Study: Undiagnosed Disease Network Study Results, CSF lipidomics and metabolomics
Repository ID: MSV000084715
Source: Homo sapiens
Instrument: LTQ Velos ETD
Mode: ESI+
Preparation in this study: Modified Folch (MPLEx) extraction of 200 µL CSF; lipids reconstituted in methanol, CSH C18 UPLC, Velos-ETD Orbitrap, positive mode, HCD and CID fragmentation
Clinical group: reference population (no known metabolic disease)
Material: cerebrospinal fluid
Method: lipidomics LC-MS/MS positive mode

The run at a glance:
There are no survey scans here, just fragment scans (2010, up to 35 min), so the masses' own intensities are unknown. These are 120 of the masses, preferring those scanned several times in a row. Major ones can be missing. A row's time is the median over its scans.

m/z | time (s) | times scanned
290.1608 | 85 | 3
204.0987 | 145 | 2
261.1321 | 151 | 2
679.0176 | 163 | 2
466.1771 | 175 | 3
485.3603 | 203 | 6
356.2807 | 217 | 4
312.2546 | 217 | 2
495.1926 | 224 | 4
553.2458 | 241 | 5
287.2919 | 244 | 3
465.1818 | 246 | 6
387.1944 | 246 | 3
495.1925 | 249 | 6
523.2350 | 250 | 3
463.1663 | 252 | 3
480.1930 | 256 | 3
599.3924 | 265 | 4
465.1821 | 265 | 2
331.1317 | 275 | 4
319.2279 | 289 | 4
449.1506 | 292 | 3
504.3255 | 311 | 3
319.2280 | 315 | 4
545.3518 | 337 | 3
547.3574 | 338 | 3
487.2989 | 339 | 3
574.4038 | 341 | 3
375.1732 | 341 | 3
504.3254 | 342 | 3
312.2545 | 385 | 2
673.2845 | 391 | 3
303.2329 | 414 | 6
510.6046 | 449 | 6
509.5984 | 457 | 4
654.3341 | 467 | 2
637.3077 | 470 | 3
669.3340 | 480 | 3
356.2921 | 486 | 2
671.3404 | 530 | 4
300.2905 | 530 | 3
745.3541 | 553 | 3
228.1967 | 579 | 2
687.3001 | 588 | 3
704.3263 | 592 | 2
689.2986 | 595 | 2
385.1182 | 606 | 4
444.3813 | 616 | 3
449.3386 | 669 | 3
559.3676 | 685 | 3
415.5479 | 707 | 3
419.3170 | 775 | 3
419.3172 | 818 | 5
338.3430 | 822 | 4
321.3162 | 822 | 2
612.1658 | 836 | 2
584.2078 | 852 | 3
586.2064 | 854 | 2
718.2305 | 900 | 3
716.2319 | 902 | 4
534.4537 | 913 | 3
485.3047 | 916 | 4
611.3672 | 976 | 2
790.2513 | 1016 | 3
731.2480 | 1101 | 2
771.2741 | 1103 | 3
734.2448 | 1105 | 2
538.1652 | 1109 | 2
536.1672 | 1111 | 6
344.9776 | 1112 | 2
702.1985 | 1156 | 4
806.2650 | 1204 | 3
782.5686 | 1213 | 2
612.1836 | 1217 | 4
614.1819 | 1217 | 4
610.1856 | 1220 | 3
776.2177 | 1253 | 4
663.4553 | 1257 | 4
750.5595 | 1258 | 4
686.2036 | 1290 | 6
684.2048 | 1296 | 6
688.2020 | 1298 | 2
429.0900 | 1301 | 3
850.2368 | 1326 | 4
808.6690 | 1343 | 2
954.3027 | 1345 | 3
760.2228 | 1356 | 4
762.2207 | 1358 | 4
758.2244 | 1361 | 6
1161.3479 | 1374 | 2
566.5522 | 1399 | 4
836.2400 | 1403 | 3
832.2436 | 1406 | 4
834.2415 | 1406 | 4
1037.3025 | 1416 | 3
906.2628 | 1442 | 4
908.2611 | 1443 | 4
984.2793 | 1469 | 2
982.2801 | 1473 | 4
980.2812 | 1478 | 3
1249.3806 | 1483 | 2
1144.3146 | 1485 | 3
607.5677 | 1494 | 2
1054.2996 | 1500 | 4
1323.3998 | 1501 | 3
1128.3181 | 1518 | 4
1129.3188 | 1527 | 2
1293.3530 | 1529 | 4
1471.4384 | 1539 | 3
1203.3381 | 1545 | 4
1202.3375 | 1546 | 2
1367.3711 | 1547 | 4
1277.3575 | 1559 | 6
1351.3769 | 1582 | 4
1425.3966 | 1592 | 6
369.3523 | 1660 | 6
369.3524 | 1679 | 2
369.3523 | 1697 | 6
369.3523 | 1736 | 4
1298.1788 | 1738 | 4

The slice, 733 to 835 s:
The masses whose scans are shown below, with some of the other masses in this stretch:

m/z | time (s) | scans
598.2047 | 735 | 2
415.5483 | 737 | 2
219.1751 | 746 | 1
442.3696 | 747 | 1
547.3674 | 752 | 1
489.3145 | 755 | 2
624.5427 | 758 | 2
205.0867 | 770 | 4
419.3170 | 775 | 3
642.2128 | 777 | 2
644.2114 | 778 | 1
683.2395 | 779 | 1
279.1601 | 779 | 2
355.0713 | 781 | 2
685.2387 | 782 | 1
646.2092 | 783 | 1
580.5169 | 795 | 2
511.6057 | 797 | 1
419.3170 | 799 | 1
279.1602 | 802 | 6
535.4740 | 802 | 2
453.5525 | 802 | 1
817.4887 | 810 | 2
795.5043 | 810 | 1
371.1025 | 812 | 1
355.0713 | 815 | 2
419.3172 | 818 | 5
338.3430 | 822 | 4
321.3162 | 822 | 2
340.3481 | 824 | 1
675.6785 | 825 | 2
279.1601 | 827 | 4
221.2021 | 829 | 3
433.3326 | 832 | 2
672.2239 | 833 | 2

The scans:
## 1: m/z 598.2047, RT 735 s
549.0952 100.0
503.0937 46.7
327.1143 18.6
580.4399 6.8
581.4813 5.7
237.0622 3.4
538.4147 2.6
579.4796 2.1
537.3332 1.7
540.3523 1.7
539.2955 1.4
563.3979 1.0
Reads as siloxane background ion. A better scan would help confirm this. Estimated probability 0.93.

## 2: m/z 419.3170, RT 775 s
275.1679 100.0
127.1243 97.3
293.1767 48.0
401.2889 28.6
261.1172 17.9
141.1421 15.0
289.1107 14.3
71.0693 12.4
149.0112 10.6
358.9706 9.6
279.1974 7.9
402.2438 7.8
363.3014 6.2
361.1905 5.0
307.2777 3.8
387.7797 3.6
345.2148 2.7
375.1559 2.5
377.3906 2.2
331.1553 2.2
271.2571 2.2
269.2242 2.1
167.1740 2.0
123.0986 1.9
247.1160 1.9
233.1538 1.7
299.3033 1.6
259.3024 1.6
Best ion formula, uncertain: C26H43O4+. Much of the strong signal is not assigned to this ion.

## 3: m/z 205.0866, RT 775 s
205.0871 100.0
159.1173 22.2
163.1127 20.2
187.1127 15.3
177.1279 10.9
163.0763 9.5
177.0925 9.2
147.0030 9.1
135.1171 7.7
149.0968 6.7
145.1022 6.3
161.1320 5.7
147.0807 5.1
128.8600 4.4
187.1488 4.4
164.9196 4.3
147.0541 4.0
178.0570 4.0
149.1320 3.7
Best ion formula, uncertain: C12H13O3+. A better scan would help confirm this.

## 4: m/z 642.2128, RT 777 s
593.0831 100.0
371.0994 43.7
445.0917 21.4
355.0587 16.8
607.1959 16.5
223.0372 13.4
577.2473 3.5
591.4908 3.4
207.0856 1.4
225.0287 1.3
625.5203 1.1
Reads as siloxane background ion. A better scan would help confirm this. Estimated probability 0.93.

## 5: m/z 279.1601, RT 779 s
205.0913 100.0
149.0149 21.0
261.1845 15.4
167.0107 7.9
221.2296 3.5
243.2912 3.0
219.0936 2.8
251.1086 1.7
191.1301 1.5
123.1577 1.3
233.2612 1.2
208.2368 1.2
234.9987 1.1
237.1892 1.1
The ion is C16H23O4+. A better scan would help confirm this. Much of the strong signal is not assigned to this ion.

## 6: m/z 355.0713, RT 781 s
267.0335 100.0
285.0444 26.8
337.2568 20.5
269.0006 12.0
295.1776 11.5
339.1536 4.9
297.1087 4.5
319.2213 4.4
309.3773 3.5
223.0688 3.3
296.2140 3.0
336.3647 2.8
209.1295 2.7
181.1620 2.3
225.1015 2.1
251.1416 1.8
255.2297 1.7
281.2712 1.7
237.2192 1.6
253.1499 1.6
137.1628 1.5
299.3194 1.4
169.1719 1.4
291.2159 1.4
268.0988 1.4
Reads as siloxane background ion. A better scan would help confirm this. Estimated probability 0.93.

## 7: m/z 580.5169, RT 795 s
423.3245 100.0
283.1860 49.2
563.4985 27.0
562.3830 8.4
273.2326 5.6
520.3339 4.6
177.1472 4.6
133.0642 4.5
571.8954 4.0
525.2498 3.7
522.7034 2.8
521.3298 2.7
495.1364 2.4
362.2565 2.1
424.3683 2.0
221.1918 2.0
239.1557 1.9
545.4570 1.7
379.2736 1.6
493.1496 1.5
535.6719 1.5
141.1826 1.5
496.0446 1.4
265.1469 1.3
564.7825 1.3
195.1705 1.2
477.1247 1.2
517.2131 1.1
Best ion formula, uncertain: C32H70NO7+. A better scan would help confirm this. Much of the strong signal is not assigned to this ion.

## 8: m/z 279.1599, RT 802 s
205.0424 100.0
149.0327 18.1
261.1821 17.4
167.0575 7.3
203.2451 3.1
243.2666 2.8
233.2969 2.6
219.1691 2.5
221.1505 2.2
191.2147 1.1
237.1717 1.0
Best ion formula, uncertain: C16H23O4+. Much of the strong signal is not assigned to this ion.

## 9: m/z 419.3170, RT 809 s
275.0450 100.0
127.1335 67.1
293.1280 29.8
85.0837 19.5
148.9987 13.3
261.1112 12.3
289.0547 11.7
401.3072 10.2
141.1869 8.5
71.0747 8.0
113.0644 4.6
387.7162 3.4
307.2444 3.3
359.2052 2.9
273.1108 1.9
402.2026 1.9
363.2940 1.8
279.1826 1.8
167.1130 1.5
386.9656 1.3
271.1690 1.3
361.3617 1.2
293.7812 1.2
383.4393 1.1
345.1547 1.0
Best ion formula, uncertain: C26H43O4+. Much of the strong signal is not assigned to this ion.

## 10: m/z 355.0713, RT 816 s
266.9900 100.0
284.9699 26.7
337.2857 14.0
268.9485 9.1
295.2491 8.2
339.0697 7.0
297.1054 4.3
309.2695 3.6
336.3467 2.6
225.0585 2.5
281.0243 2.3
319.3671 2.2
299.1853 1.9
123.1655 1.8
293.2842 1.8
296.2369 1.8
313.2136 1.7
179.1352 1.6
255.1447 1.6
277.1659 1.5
Reads as inorganic or metal-containing ion. A better scan would help confirm this. Estimated probability 0.78.

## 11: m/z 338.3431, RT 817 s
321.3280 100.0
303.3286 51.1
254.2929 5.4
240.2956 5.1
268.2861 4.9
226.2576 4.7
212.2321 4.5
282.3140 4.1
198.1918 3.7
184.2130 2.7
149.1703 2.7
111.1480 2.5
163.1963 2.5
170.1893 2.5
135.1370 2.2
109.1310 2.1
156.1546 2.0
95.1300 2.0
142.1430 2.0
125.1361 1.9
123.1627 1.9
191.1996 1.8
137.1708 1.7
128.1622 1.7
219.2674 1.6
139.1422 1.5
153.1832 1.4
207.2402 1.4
Best ion formula, uncertain: C22H44NO+. A better scan would help confirm this. Much of the strong signal is not assigned to this ion.

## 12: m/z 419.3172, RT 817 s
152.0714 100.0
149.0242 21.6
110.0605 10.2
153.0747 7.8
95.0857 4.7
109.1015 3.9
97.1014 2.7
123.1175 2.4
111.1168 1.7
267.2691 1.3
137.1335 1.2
Best ion formula, uncertain: C26H43O4+. Much of the strong signal is not assigned to this ion.

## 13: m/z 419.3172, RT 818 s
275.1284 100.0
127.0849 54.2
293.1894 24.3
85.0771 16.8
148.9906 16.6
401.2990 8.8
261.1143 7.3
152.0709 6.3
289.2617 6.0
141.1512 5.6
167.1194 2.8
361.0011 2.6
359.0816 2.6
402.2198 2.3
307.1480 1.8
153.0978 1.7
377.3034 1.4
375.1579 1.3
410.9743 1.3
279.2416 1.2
Best ion formula, uncertain: C26H43O4+. A better scan would help confirm this.

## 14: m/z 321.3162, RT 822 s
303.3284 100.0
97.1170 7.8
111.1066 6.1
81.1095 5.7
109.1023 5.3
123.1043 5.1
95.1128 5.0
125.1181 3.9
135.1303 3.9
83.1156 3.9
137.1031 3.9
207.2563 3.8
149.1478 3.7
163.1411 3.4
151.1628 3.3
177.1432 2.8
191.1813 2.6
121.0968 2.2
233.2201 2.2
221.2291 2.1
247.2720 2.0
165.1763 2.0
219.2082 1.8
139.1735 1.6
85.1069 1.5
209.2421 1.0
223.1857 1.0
Best ion formula, uncertain: C22H41O+. Another ion of the same compound would help confirm this. Much of the strong signal is not assigned to this ion.

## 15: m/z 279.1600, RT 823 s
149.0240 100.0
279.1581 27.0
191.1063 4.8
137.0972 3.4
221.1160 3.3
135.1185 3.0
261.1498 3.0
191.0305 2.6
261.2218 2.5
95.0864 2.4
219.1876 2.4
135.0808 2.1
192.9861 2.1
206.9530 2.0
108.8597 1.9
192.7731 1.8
[M+H]+ of C16H22O4; a weak lead is Dibutyl phthalate, CCCCOC(=O)c1ccccc1C(=O)OCCCC or something close to it. Estimated probability 0.50.
Peak assignments: 279.1581 = C16H23O4+ precursor; 191.1063 = C12H15O2+ loss of C4H8O2; 149.0240 = C8H5O3+

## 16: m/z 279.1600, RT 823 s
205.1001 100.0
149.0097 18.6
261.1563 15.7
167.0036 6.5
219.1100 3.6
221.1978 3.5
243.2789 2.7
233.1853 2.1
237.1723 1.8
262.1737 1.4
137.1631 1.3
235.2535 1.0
The ion is C16H23O4+. A better scan would help confirm this.

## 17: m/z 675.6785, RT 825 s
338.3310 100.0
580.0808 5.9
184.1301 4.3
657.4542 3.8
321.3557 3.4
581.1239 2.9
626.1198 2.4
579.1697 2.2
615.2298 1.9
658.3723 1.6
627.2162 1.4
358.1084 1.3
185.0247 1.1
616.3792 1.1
Best ion formula, uncertain: C44H87N2O2+. Another ion of the same compound would help confirm this. Estimated probability 0.72.

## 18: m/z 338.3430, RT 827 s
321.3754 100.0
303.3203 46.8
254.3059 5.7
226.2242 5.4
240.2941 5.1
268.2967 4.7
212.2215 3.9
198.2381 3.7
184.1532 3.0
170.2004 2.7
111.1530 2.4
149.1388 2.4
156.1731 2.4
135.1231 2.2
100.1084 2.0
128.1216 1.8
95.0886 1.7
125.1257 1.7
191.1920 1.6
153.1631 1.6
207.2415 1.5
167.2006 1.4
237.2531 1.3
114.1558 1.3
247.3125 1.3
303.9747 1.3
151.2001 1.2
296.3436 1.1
The ion is C22H44NO+. A better scan would help confirm this. Much of the strong signal is not assigned to this ion.

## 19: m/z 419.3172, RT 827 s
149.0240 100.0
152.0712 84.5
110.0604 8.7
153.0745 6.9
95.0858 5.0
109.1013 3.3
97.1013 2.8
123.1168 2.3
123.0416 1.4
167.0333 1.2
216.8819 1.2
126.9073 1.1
Best ion formula, uncertain: C26H43O4+. A better scan would help confirm this. Estimated probability 0.87.
Structure candidates for C26H42O4 [M+H]+, most likely first: Bis(3,5,5-trimethylhexyl) phthalate, CC(CCOC(=O)c1ccccc1C(=O)OCCC(C)CC(C)(C)C)CC(C)(C)C: 10%; Diisononyl phthalate, CC(C)CCCCCCOC(=O)c1ccccc1C(=O)OCCCCCCC(C)C: 9%; bis(4,5,5-trimethylhexyl) benzene-1,2-dicarboxylate, CC(CCCOC(=O)c1ccccc1C(=O)OCCCC(C)C(C)(C)C)C(C)(C)C: 8%; bis(3,3,5-trimethylhexyl) benzene-1,2-dicarboxylate, CC(C)CC(C)(C)CCOC(=O)c1ccccc1C(=O)OCCC(C)(C)CC(C)C: 5%; bis(3,5,5-trimethylhexyl) benzene-1,3-dicarboxylate, CC(CCOC(=O)c1cccc(C(=O)OCCC(C)CC(C)(C)C)c1)CC(C)(C)C: 3%; not listed: 65%
Peak assignments: 149.0240 = C8H5O3+; 95.0858 = C7H11+

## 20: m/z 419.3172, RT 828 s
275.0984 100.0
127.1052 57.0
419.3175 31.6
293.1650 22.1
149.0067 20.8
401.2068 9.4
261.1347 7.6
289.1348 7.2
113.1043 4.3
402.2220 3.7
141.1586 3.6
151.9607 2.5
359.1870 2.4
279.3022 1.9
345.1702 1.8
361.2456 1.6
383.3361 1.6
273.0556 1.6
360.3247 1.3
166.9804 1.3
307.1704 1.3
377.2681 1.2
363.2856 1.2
Best ion formula, uncertain: C26H43O4+. A better scan would help confirm this. Much of the strong signal is not assigned to this ion.

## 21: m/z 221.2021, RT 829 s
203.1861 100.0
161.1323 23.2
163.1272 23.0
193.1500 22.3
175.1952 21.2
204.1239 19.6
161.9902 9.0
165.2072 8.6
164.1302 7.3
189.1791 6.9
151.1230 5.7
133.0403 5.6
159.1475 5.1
Precursor loses CH2O2 to 175.1952. Fragments with one fitting formula: 161.1323 C12H17+, 151.1230 C9H15N2+.

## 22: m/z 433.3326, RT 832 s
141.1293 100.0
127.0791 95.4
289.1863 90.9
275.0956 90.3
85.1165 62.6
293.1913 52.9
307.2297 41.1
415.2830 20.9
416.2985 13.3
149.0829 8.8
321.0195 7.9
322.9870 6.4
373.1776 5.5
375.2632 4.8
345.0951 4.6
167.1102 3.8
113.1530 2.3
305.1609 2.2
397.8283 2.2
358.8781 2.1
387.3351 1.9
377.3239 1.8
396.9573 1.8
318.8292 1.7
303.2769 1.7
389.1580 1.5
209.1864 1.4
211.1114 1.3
Best ion formula, uncertain: C27H45O4+. A better scan would help confirm this. Much of the strong signal is not assigned to this ion.

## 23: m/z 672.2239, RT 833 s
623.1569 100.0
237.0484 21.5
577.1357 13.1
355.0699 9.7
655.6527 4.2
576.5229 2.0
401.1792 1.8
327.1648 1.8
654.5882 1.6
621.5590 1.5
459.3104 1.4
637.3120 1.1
Reads as siloxane background ion. A better scan would help confirm this. Estimated probability 0.93.

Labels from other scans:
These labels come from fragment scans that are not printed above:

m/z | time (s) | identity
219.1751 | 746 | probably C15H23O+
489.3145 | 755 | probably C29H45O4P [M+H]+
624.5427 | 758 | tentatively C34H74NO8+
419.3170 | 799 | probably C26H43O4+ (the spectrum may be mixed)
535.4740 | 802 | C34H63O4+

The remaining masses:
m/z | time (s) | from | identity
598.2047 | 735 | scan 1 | probably a siloxane background ion
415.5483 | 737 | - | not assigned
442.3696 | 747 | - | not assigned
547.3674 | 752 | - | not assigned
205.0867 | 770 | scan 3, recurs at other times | tentatively C12H13O3+ (perhaps background, or a peak's tail)
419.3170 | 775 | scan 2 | tentatively C26H43O4+ (the spectrum may be mixed)
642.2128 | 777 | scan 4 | probably a siloxane background ion
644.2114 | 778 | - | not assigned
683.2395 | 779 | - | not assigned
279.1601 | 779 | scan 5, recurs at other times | probably C16H23O4+ (the spectrum may be mixed) (perhaps background, or a peak's tail)
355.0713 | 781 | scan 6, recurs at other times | probably a siloxane background ion (perhaps background, or a peak's tail)
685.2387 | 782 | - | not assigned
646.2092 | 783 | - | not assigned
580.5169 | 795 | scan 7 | tentatively C32H70NO7+ (the spectrum may be mixed)
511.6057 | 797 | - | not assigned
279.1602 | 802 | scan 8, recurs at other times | tentatively C16H23O4+ (the spectrum may be mixed) (perhaps background, or a peak's tail)
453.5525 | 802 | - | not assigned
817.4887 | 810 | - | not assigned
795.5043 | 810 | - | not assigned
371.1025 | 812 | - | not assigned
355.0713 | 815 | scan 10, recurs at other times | probably an inorganic or metal-containing ion (perhaps background, or a peak's tail)
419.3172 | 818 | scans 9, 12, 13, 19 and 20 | tentatively C26H43O4+ (the spectrum may be mixed)
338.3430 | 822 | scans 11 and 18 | tentatively C22H44NO+ (the spectrum may be mixed)
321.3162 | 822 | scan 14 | tentatively C22H41O+ (the spectrum may be mixed)
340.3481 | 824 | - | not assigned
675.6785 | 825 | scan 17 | tentatively C44H87N2O2+
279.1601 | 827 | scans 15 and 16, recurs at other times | tentatively Dibutyl phthalate or an isomer, C16H22O4 [M+H]+, usually a lab contaminant (perhaps background, or a peak's tail)
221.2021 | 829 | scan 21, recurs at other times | not assigned (perhaps background, or a peak's tail)
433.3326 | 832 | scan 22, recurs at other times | tentatively C27H45O4+ (the spectrum may be mixed) (perhaps background, or a peak's tail)
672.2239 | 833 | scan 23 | probably a siloxane background ion